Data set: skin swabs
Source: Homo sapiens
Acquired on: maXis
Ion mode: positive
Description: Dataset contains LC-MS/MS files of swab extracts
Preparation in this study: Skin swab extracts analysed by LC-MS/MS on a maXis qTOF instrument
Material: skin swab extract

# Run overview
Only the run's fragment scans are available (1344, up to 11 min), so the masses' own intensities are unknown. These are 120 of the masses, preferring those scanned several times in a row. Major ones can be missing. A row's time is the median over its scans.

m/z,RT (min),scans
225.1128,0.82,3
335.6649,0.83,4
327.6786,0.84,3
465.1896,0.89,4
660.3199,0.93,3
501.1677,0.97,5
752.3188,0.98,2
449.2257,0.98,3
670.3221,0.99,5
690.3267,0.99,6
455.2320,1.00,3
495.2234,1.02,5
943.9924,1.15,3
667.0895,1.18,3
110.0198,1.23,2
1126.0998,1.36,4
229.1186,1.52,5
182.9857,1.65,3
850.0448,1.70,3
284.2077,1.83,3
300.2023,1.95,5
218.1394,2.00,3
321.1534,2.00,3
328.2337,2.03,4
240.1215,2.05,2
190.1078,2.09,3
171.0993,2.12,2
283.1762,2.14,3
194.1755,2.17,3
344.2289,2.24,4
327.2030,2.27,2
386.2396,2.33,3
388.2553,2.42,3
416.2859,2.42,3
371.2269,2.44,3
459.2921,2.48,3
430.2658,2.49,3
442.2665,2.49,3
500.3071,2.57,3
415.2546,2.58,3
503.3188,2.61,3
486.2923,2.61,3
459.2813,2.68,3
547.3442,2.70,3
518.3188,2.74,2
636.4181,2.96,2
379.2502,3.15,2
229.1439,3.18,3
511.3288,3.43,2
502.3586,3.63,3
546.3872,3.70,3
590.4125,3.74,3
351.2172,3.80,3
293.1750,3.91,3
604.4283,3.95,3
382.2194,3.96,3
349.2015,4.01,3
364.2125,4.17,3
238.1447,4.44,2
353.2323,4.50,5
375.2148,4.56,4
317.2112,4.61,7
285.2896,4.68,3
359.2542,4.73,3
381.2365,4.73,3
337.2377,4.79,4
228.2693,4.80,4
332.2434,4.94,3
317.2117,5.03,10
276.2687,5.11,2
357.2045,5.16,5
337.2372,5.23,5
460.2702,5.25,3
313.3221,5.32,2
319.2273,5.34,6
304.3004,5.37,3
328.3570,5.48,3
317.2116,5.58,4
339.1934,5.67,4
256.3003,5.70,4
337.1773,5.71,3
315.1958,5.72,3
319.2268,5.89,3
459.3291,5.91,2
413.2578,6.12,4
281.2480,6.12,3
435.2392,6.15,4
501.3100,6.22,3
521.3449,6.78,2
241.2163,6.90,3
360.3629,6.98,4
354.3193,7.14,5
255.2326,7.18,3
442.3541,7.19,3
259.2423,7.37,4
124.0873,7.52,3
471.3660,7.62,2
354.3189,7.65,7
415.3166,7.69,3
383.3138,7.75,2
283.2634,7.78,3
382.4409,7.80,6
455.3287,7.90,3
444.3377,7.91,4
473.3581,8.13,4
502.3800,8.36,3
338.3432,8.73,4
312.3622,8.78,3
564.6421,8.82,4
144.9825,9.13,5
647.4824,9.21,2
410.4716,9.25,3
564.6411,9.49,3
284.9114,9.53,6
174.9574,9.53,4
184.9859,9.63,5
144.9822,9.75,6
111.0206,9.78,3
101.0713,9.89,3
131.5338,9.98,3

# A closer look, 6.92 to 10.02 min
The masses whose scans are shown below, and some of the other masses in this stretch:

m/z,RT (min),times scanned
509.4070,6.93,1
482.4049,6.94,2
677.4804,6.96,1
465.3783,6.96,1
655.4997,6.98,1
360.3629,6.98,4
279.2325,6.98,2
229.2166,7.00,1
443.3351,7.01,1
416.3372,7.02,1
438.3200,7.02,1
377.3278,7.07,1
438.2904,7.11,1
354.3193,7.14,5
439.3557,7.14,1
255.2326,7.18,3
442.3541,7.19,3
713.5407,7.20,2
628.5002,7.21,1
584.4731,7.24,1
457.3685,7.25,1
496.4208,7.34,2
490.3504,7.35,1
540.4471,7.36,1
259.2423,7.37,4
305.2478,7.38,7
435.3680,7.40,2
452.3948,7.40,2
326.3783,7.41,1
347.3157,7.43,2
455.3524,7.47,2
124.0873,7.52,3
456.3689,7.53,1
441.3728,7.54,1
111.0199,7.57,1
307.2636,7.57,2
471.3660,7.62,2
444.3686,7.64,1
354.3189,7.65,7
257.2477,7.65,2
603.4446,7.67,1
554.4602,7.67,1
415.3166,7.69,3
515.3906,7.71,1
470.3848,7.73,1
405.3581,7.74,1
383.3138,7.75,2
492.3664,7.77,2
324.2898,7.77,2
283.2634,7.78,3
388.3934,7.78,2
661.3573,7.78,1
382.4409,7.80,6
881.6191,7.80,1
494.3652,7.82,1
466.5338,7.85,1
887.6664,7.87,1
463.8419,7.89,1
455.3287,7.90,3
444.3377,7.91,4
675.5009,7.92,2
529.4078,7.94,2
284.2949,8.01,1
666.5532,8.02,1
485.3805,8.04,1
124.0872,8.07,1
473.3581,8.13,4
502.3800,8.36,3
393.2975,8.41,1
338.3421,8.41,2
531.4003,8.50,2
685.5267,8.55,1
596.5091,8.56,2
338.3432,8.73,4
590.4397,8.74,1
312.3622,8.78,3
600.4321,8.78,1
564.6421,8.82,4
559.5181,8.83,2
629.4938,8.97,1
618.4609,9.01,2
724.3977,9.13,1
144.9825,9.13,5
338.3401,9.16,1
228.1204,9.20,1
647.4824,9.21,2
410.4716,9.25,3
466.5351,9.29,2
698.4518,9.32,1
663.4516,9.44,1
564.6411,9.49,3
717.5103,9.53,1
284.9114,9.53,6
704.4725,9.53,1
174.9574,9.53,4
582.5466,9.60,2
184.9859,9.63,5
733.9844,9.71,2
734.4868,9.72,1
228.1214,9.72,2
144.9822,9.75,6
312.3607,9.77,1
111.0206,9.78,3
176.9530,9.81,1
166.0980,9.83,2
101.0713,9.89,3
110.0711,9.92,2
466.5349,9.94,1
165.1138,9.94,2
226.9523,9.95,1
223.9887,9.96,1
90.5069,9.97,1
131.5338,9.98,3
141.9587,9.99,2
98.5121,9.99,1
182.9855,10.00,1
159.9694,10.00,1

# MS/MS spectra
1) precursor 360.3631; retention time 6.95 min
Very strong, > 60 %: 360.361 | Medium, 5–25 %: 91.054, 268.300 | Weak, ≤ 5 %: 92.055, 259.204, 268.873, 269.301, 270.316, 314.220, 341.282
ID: The ion is C25H46N+. (p = 0.97). Class: Benzene and substituted derivatives. This scan alone may not settle the call.
Annotated peaks:
- 360.361 = C25H46N+ precursor
- 268.300 = C18H38N+ (loss of C7H8)
- 91.054 = C7H7+

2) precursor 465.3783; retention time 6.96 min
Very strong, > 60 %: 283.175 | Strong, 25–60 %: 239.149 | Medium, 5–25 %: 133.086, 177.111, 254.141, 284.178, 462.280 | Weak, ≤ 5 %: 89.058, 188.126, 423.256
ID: C25H53O7+; most likely C25H52O7 as [M+H]+. No structure assigned. (p = 0.92). Class: Organooxygen compounds.
Annotated peaks:
- 283.175 = C12H27O7+
- 239.149 = C10H23O6+
Structure candidates for C25H52O7 [M+H]+, most likely first:
- CCCCCCCCCCCCCOCCOCCOCCOCCOCCOCCO 0.08
- CCCCCCCCC(CCCC)OCCOCCOCCOCCOCCOCCO 0.04
- CCCCCCCC(CCCCC)OCCOCCOCCOCCOCCOCCO 0.04
- CCCCCCCCCCCC(C)OCCOCCOCCOCCOCCOCCO (in silico) 0.03
- none of these 0.81

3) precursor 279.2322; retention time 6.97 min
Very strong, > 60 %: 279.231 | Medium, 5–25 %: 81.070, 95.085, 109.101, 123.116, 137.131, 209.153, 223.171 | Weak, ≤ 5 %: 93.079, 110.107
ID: The ion is C18H31O2+. (p = 0.99).
Annotated peaks:
- 279.231 = C18H31O2+ precursor
- 223.171 = C14H23O2+ (loss of C4H8)
- 209.153 = C13H21O2+ (loss of C5H10)
- 137.131 = C10H17+
- 123.116 = C9H15+
- 109.101 = C8H13+
- 95.085 = C7H11+
- 81.070 = C6H9+

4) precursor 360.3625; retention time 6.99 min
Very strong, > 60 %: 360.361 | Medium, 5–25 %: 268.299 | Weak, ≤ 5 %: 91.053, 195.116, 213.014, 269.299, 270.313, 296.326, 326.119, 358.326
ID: Tentatively Cetalkonium, CCCCCCCCCCCCCCCC[N+](C)(C)Cc1ccccc1 or a related isomer (C25H46N, [M]+). (p = 0.55). Class: Benzene and substituted derivatives. This scan alone may not settle the call.
Annotated peaks:
- 360.361 = C25H46N+ precursor
- 270.313 = C18H40N+ (loss of C7H6)
- 268.299 = C18H38N+ (loss of C7H8)
- 91.053 = C7H7+

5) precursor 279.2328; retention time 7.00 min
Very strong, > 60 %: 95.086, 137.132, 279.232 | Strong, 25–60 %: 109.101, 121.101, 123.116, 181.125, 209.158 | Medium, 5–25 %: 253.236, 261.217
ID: C18H31O2+; most likely C18H30O2 as [M+H]+. No structure assigned. (p = 0.81).
Annotated peaks:
- 279.232 = C18H31O2+ precursor
- 137.132 = C10H17+
- 123.116 = C9H15+
- 121.101 = C9H13+
- 109.101 = C8H13+
- 95.086 = C7H11+

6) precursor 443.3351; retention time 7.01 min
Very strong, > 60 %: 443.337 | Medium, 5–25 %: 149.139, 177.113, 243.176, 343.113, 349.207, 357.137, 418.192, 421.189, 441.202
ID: The ion is C23H48NaO6+. This ion alone may not settle the call.

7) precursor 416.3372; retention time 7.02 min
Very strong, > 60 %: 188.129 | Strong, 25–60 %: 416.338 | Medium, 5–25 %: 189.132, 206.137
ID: C23H46NO5+; most likely C23H45NO5 as [M+H]+. No structure assigned. (p = 0.95). Class: Fatty Acyls.
Annotated peaks:
- 416.338 = C23H46NO5+ precursor
- 206.137 = C9H20NO4+
- 188.129 = C9H18NO3+
Structure candidates for C23H45NO5 [M+H]+, most likely first:
- CCCCCCCCCCCCCC(=O)OCCCNC(=O)C(O)C(C)(C)CO (in silico) 0.14
- none of these 0.86

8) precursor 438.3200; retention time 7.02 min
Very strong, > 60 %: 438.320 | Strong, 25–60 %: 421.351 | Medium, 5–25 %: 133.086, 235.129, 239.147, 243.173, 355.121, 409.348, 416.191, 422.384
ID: Elutes with scan 7, and together they fit one molecule, C23H45NO5, as [M+H]+ there and [M+Na]+ here. So this ion is probably C23H45NNaO5+.

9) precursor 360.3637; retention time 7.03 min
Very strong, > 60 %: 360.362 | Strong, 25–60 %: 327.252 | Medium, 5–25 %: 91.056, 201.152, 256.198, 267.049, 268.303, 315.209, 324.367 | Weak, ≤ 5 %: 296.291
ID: Best ion formula, uncertain: C25H46N+.

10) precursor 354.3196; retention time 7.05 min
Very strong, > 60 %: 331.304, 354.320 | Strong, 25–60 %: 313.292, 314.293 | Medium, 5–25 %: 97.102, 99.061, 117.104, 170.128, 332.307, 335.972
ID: Fragments with one fitting formula: 117.104 C5H13N2O+, 97.102 C7H13+. No confident formula. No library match.

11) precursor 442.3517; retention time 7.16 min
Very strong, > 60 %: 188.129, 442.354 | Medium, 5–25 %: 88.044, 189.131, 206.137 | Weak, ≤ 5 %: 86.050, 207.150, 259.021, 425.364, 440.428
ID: Best ion formula, uncertain: C25H48NO5+. (p = 0.57).
Annotated peaks:
- 442.354 = C25H48NO5+ precursor
- 206.137 = C9H20NO4+
- 188.129 = C9H18NO3+

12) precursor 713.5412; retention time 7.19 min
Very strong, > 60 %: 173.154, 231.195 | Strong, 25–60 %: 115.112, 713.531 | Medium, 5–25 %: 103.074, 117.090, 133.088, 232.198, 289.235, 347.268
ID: Best ion formula, uncertain: C37H77O12+. (p = 0.59). Class: Organooxygen compounds.
Annotated peaks:
- 289.235 = C16H33O4+
- 231.195 = C13H27O3+
- 173.154 = C10H21O2+
- 117.090 = C6H13O2+
- 115.112 = C7H15O+
- 103.074 = C5H11O2+
Structure candidates for C37H76O12 [M+H]+, most likely first:
- CCCCOCC(C)OCC(C)OCC(C)OCC(C)OCC(C)OCC(C)OCC(C)OCC(C)OCC(C)OCC(C)OCC(C)O 0.20
- CCCCOC(C)COC(C)COC(C)COC(C)COC(C)COC(C)COC(C)COC(C)COC(C)COC(C)COC(C)CO 0.14
- none of these 0.66

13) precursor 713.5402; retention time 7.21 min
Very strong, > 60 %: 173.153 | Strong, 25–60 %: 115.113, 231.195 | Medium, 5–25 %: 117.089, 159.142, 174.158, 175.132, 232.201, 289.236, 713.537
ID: The ion is C37H77O12+. (p = 0.92). Class: Organooxygen compounds.
Annotated peaks:
- 713.537 = C37H77O12+ precursor
- 289.236 = C16H33O4+
- 231.195 = C13H27O3+
- 175.132 = C9H19O3+
- 173.153 = C10H21O2+
- 117.089 = C6H13O2+
- 115.113 = C7H15O+

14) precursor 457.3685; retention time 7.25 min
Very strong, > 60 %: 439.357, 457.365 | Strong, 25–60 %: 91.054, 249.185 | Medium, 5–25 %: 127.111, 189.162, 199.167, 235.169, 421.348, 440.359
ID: The ion is C30H49O3+. (p = 0.99).
Annotated peaks:
- 457.365 = C30H49O3+ precursor
- 439.357 = C30H47O2+ (loss of H2O)
- 421.348 = C30H45O+ (loss of 2 H2O)
- 249.185 = C16H25O2+
- 235.169 = C15H23O2+
- 199.167 = C12H23O2+
- 189.162 = C14H21+
- 127.111 = C8H15O+
- 91.054 = C7H7+
Structure candidates for C30H48O3 [M+H]+, most likely first:
- Ursolic acid (Malol), CC1CC(C(=O)O)C2CCC3(C)C(=CCC4C5(C)CCC(O)C(C)(C)C5CCC43C)C2C1C 0.07
- CC1(C)CCCC(C)(C2CCC3(C)C2C(=O)CC2C4(C)CCC(=O)C(C)(C)C4CCC23C)O1 0.05
- Oleanolic Acid (Caryophyllin), CC1(C)CC(C(=O)O)C2CCC3(C)C(=CCC4C5(C)CCC(O)C(C)(C)C5CCC43C)C2C1 0.04
- Katonic acid, CC1(C(=O)O)CCC2(C)CCC3(C)C(=CCC4C5(C)CCC(O)C(C)(C)C5CCC43C)C2C1 0.04
- none of these 0.80

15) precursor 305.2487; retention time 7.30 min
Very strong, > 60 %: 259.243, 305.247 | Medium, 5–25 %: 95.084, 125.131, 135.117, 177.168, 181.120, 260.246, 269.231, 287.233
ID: The ion is C20H33O2+. This scan alone may not settle the call. (p = 0.97).
Annotated peaks:
- 305.247 = C20H33O2+ precursor
- 287.233 = C20H31O+ (loss of H2O)
- 259.243 = C19H31+ (loss of CH2O2)
- 135.117 = C10H15+
- 125.131 = C9H17+
- 95.084 = C7H11+
Structure candidates for C20H32O2 [M+H]+, most likely first:
- Dihydroisopimaric acid, CCC1(C)CCC2C(=CCC3C(C)(C(=O)O)CCCC23C)C1 0.18
- 8(14)-Abietenic acid, CC(C)C1C=C2CCC3C(C)(C(=O)O)CCCC3(C)C2CC1 0.04
- none of these 0.78

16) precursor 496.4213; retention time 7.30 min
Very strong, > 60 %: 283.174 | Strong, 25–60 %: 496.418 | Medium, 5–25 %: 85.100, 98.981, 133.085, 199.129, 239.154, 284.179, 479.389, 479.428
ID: C26H58NO7+; most likely C26H54O7 as [M+NH4]+. No structure assigned. (p = 0.74).
Annotated peaks:
- 496.418 = C26H58NO7+ precursor
- 479.389 = C26H55O7+ (loss of NH3)
- 283.174 = C12H27O7+
- 85.100 = C6H13+
Structure candidates for C26H54O7 [M+NH4]+, most likely first:
- 3,6,9,12,15,18-Hexaoxadotriacontan-1-ol, CCCCCCCCCCCCCCOCCOCCOCCOCCOCCOCCO 0.38
- CCCCCCCCOCCOCCOCCOCCOCCOCCOCCCCCC 0.03
- none of these 0.59

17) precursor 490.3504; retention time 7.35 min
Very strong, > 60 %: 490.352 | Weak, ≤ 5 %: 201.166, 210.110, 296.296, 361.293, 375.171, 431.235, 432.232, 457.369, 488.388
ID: Best ion formula, uncertain: C24H53KNO6+. This ion alone may not settle the call.

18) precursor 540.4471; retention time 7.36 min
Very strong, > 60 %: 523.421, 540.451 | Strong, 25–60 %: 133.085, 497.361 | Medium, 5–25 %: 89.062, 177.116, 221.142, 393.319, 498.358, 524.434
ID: The ion is C28H62NO8+. This ion alone may not settle the call. (p = 0.93).
Annotated peaks:
- 540.451 = C28H62NO8+ precursor
- 523.421 = C28H59O8+ (loss of NH3)
- 393.319 = C21H45O6+

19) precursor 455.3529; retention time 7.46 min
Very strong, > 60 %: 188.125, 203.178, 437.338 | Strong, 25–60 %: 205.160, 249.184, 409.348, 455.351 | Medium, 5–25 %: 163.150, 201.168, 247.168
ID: The ion is C30H47O3+. (p = 0.95).
Annotated peaks:
- 455.351 = C30H47O3+ precursor
- 437.338 = C30H45O2+ (loss of H2O)
- 409.348 = C29H45O+ (loss of CH2O2)
- 249.184 = C16H25O2+
- 247.168 = C16H23O2+
- 205.160 = C14H21O+
- 203.178 = C15H23+
- 163.150 = C12H19+

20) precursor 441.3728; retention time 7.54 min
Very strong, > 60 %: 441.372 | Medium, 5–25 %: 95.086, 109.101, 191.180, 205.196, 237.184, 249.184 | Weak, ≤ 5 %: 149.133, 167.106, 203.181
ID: The ion is C30H49O2+. (p = 1.00).
Annotated peaks:
- 441.372 = C30H49O2+ precursor
- 249.184 = C16H25O2+
- 237.184 = C15H25O2+
- 205.196 = C15H25+
- 203.181 = C15H23+
- 191.180 = C14H23+
- 167.106 = C10H15O2+
- 149.133 = C11H17+
- 109.101 = C8H13+
- 95.086 = C7H11+

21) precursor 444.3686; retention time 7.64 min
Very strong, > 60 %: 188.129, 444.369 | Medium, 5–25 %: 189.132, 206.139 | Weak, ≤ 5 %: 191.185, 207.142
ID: C25H50NO5+; most likely C25H49NO5 as [M+H]+. No structure assigned. (p = 0.98). Class: Fatty Acyls.
Annotated peaks:
- 444.369 = C25H50NO5+ precursor
- 206.139 = C9H20NO4+
- 188.129 = C9H18NO3+
Structure candidates for C25H49NO5 [M+H]+, most likely first:
- CCCCCCCCCCCCCCCC(=O)OCCCNC(=O)C(O)C(C)(C)CO (in silico) 0.21
- CCCCCCCCCCCCCCCC(=O)OCC(C)(C)C(O)C(=O)NCCCO 0.06
- none of these 0.73

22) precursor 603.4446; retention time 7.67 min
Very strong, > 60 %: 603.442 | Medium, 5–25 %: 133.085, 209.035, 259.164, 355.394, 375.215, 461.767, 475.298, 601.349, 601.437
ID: The ion is C31H64NaO9+. This ion alone may not settle the call.

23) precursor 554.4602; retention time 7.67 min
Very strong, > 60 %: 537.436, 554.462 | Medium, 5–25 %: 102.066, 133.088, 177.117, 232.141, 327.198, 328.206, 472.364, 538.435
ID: Best ion formula, uncertain: C29H64NO8+. This ion alone may not settle the call. (p = 0.75).
Annotated peaks:
- 554.462 = C29H64NO8+ precursor
- 538.435 = C28H60NO8+ (loss of CH4)
- 537.436 = C29H61O8+ (loss of NH3)
- 327.198 = C14H31O8+

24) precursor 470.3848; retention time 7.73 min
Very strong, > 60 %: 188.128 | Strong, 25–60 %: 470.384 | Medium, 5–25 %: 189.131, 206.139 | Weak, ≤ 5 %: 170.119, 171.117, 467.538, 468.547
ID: C27H52NO5+; most likely C27H51NO5 as [M+H]+. No structure assigned. (p = 0.94). Class: Fatty Acyls.
Annotated peaks:
- 470.384 = C27H52NO5+ precursor
- 206.139 = C9H20NO4+
- 188.128 = C9H18NO3+
- 170.119 = C9H16NO2+

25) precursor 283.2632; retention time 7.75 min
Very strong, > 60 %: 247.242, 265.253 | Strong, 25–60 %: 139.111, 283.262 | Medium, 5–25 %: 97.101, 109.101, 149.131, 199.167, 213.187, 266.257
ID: C18H34O2, [M+H]+: FA 18:1 or an isomer (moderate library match).
Annotated peaks:
- 283.262 = C18H35O2+ precursor
- 265.253 = C18H33O+ (loss of H2O)
- 247.242 = C18H31+ (loss of 2 H2O)
- 199.167 = C12H23O2+ (loss of C6H12)
- 149.131 = C11H17+
- 139.111 = C9H15O+
- 109.101 = C8H13+
- 97.101 = C7H13+

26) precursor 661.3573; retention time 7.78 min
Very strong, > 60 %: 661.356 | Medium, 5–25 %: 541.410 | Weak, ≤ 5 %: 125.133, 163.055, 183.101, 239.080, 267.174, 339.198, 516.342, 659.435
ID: Fragments with one fitting formula: 125.133 C9H17+. No confident formula. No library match.

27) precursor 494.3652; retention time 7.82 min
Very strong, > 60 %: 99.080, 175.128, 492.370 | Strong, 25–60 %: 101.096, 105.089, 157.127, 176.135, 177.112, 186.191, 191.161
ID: Fragments with one fitting formula: 105.089 C5H13O2+. No confident formula. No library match.

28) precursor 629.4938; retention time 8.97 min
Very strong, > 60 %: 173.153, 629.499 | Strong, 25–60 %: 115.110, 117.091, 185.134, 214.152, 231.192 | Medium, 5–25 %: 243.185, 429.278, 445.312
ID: No confident formula. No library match.

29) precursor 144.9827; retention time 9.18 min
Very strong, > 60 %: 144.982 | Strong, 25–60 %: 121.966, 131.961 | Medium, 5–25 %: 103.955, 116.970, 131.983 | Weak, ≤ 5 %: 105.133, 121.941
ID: Reads as inorganic or metal-containing ion. (p = 0.80)

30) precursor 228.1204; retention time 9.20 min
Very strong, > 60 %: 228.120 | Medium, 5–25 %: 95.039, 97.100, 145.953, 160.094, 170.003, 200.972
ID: Best ion formula, uncertain: C9H19NNaO4+. This ion alone may not settle the call.

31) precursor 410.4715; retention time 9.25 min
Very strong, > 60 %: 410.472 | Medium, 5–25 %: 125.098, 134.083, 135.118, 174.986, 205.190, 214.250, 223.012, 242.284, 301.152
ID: Fragments with one fitting formula: 135.118 C10H15+, 125.098 C8H13O+. No confident formula. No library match.

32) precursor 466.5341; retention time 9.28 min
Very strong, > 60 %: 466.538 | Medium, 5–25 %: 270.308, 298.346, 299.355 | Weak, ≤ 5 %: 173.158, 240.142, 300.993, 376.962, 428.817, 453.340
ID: Best ion formula, uncertain: C32H68N+.

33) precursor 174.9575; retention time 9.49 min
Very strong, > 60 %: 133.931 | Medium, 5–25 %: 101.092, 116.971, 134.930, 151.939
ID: Reads as inorganic or metal-containing ion. This scan alone may not settle the call. (p = 0.78)

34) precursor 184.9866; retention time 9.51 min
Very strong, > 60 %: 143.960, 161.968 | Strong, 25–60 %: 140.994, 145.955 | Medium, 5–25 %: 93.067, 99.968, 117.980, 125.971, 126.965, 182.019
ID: Reads as inorganic or metal-containing ion. (p = 0.80)

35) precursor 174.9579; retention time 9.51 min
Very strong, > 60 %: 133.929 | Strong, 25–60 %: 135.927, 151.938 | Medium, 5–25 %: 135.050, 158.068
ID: Reads as inorganic or metal-containing ion. (p = 0.80)

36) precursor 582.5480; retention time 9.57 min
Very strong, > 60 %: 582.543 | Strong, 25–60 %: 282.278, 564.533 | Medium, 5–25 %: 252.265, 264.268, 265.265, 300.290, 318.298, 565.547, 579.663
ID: A weak lead: Cer 36:1;O3, C36H71NO4, [M+H]+. (p = 0.57).
Annotated peaks:
- 582.543 = C36H72NO4+ precursor
- 564.533 = C36H70NO3+ (loss of H2O)
- 318.298 = C18H40NO3+
- 300.290 = C18H38NO2+
- 282.278 = C18H36NO+
- 264.268 = C18H34N+

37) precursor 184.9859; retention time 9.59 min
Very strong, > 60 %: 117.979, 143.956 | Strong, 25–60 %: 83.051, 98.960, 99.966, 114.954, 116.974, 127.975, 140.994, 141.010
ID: Reads as inorganic or metal-containing ion. (p = 0.80)

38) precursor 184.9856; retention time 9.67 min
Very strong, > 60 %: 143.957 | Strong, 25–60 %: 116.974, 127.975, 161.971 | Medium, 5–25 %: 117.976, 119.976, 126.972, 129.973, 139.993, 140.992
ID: Reads as inorganic or metal-containing ion. This scan alone may not settle the call. (p = 0.78)

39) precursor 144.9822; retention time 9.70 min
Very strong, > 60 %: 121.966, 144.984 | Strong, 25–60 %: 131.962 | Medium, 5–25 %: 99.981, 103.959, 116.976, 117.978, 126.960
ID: Reads as inorganic or metal-containing ion. (p = 0.80)

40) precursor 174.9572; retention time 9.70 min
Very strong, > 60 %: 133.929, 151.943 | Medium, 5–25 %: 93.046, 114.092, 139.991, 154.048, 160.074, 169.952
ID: Reads as inorganic or metal-containing ion. (p = 0.80)

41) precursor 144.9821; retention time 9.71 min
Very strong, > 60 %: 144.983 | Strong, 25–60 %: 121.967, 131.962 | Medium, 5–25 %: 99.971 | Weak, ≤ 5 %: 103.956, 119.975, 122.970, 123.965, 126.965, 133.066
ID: Reads as inorganic or metal-containing ion. (p = 0.80)

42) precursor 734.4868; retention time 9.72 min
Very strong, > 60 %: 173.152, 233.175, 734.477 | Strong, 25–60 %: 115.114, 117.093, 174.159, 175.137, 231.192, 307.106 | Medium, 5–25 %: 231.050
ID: Fragments with one fitting formula: 174.159 C8H20N3O+. No confident formula. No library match.

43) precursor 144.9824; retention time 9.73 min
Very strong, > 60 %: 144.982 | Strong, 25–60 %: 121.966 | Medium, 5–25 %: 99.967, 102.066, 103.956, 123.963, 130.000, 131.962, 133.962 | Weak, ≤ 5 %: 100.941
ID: Probably not a sample metabolite as such: iron adduct ion, FeC3H7NO2+. (p = 0.95)

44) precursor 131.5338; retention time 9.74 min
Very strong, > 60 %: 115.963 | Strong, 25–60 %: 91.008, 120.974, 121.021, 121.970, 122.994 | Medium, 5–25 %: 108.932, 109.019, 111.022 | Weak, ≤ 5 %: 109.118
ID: Reads as inorganic or metal-containing ion. This scan alone may not settle the call. (p = 0.69)

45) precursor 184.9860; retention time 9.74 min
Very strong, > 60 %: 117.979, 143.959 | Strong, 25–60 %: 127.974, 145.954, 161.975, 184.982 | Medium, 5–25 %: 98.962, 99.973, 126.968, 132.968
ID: Reads as inorganic or metal-containing ion. (p = 0.80)

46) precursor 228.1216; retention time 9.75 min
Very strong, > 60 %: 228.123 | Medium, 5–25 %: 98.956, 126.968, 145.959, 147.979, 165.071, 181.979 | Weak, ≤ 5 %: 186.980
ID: The ion is C9H19NNaO4+. This ion alone may not settle the call.

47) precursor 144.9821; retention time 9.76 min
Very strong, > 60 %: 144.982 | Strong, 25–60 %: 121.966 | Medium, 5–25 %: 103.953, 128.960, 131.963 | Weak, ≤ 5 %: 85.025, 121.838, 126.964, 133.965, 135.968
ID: Probably not a sample metabolite as such: chromium adduct ion, CrC2H7NO3+. (p = 0.86)

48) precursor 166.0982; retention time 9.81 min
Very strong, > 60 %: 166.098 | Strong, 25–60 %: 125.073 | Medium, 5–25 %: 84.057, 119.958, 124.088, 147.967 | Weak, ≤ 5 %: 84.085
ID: The ion is C8H12N3O+. This scan alone may not settle the call. (p = 0.96).
Annotated peaks:
- 166.098 = C8H12N3O+ precursor
- 125.073 = C6H9N2O+ (loss of C2H3N)

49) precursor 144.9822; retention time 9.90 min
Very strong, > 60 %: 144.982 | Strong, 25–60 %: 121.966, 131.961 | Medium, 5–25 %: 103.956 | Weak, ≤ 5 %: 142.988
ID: Reads as inorganic or metal-containing ion. (p = 0.80)

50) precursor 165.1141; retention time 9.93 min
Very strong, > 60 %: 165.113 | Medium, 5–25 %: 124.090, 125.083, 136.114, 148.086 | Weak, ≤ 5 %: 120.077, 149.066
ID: Best ion formula, uncertain: C8H13N4+. This scan alone may not settle the call.

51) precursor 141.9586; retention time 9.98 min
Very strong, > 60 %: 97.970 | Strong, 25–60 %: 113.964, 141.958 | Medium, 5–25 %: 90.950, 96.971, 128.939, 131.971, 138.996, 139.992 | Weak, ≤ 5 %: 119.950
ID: Reads as inorganic or metal-containing ion. (p = 0.80)

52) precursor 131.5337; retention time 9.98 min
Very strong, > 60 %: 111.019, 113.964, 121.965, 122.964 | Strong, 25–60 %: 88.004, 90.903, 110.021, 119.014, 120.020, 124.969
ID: Reads as inorganic or metal-containing ion. This scan alone may not settle the call. (p = 0.64)

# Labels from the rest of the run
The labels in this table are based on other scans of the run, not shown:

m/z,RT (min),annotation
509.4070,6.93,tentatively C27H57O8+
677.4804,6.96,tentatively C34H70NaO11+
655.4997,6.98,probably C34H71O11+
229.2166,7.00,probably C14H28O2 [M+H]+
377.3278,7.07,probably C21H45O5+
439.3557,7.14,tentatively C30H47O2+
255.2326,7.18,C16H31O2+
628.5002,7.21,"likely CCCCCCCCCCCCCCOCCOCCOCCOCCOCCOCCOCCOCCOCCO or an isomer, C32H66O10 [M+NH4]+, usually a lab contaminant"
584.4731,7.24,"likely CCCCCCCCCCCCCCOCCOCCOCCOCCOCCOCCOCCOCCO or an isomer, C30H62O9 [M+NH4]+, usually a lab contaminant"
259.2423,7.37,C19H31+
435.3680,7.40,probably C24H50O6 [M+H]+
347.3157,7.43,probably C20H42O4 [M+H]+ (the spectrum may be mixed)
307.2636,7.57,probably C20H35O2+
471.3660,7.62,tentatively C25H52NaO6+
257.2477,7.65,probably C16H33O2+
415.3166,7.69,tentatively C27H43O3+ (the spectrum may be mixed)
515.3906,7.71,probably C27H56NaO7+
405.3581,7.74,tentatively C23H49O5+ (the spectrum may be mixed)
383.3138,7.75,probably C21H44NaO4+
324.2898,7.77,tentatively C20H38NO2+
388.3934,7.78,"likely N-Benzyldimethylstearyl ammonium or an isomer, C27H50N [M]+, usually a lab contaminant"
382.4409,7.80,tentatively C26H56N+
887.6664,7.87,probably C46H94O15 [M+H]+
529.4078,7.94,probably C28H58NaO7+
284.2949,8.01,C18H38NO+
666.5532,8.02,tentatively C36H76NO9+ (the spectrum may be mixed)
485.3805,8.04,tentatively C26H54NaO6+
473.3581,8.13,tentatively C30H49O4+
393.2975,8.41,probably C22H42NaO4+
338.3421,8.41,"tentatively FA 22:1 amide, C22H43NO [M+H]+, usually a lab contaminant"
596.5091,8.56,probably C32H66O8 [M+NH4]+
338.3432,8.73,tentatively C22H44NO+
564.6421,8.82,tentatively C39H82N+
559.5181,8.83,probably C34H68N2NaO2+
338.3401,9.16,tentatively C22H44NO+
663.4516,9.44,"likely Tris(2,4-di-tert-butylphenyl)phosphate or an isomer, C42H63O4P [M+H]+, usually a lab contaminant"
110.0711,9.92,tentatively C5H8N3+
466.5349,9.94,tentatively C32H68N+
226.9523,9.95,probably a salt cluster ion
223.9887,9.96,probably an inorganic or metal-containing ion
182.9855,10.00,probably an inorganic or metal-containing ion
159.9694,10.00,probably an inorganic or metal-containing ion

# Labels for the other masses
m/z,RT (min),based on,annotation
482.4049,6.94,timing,probably [M+NH4]+ of the molecule that gives 465.3783 (C25H52O7)
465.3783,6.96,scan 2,probably C25H52O7 [M+H]+
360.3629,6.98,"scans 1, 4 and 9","tentatively Cetalkonium or an isomer, C25H46N [M]+, usually a lab contaminant"
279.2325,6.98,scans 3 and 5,probably C18H30O2 [M+H]+
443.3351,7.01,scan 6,probably C23H48NaO6+
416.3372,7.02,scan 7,probably C23H45NO5 [M+H]+
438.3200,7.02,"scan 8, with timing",probably [M+Na]+ of the molecule that gives 416.3372 (C23H45NO5)
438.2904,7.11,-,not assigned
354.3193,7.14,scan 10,not assigned
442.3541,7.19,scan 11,tentatively C25H48NO5+
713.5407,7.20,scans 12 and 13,tentatively C37H77O12+
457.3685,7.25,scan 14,C30H49O3+
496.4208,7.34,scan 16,"probably C26H54O7 [M+NH4]+, in a PEG-type series, so probably a contaminant"
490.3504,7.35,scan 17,tentatively C24H53KNO6+
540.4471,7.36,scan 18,"probably C28H62NO8+, in a PEG-type series, so probably a contaminant"
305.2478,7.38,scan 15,probably C20H33O2+
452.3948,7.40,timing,probably [M+NH4]+ of the molecule that gives 435.3680 (C24H50O6)
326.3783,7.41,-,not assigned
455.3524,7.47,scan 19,C30H47O3+
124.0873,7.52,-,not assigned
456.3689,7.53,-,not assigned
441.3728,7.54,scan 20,C30H49O2+
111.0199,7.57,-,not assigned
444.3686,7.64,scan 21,probably C25H49NO5 [M+H]+
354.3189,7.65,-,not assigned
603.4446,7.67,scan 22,probably C31H64NaO9+
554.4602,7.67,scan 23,tentatively C29H64NO8+
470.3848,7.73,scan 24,probably C27H51NO5 [M+H]+
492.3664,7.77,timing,probably [M+Na]+ of the molecule that gives 470.3848 (C27H51NO5)
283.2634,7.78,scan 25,"tentatively FA 18:1 or an isomer, C18H34O2 [M+H]+"
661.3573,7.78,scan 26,not assigned
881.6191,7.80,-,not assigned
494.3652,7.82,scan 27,not assigned
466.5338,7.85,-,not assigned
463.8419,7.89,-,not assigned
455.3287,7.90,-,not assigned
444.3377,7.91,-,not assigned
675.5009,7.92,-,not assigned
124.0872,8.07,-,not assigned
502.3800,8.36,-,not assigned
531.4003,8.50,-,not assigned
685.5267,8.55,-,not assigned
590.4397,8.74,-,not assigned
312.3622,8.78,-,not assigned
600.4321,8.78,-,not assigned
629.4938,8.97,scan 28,not assigned
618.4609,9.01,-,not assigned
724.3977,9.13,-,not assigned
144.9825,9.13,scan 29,probably an inorganic or metal-containing ion
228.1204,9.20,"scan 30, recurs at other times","tentatively C9H19NNaO4+ (perhaps background, or a peak's tail)"
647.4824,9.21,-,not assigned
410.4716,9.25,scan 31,not assigned
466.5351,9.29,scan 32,tentatively C32H68N+
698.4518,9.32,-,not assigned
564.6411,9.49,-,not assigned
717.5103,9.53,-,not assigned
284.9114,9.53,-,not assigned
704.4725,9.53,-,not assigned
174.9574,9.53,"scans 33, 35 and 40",probably an inorganic or metal-containing ion
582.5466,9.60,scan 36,"tentatively Cer 36:1;O3, C36H71NO4 [M+H]+"
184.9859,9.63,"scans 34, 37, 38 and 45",probably an inorganic or metal-containing ion
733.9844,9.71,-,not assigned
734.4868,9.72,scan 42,not assigned
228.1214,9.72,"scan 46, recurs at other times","probably C9H19NNaO4+ (perhaps background, or a peak's tail)"
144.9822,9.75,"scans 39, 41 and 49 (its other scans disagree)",probably an inorganic or metal-containing ion
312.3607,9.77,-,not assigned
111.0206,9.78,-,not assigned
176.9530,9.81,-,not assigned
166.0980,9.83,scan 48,probably C8H12N3O+
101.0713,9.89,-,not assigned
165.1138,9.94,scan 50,tentatively C8H13N4+
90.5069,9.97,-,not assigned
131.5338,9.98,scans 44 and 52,probably an inorganic or metal-containing ion
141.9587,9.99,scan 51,probably an inorganic or metal-containing ion
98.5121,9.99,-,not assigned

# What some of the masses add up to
- At 6.96 min, 2 masses probably come from one molecule, C25H52O7: 465.3783 [M+H]+ and 482.4049 [M+NH4]+.
- At 7.02 min, 2 masses probably come from one molecule, C23H45NO5: 416.3372 [M+H]+ and 438.3200 [M+Na]+.
- At 7.40 min, 2 masses probably come from one molecule, C24H50O6: 435.3680 [M+H]+ and 452.3948 [M+NH4]+.
- At 7.73 min, 2 masses probably come from one molecule, C27H51NO5: 470.3848 [M+H]+ and 492.3664 [M+Na]+.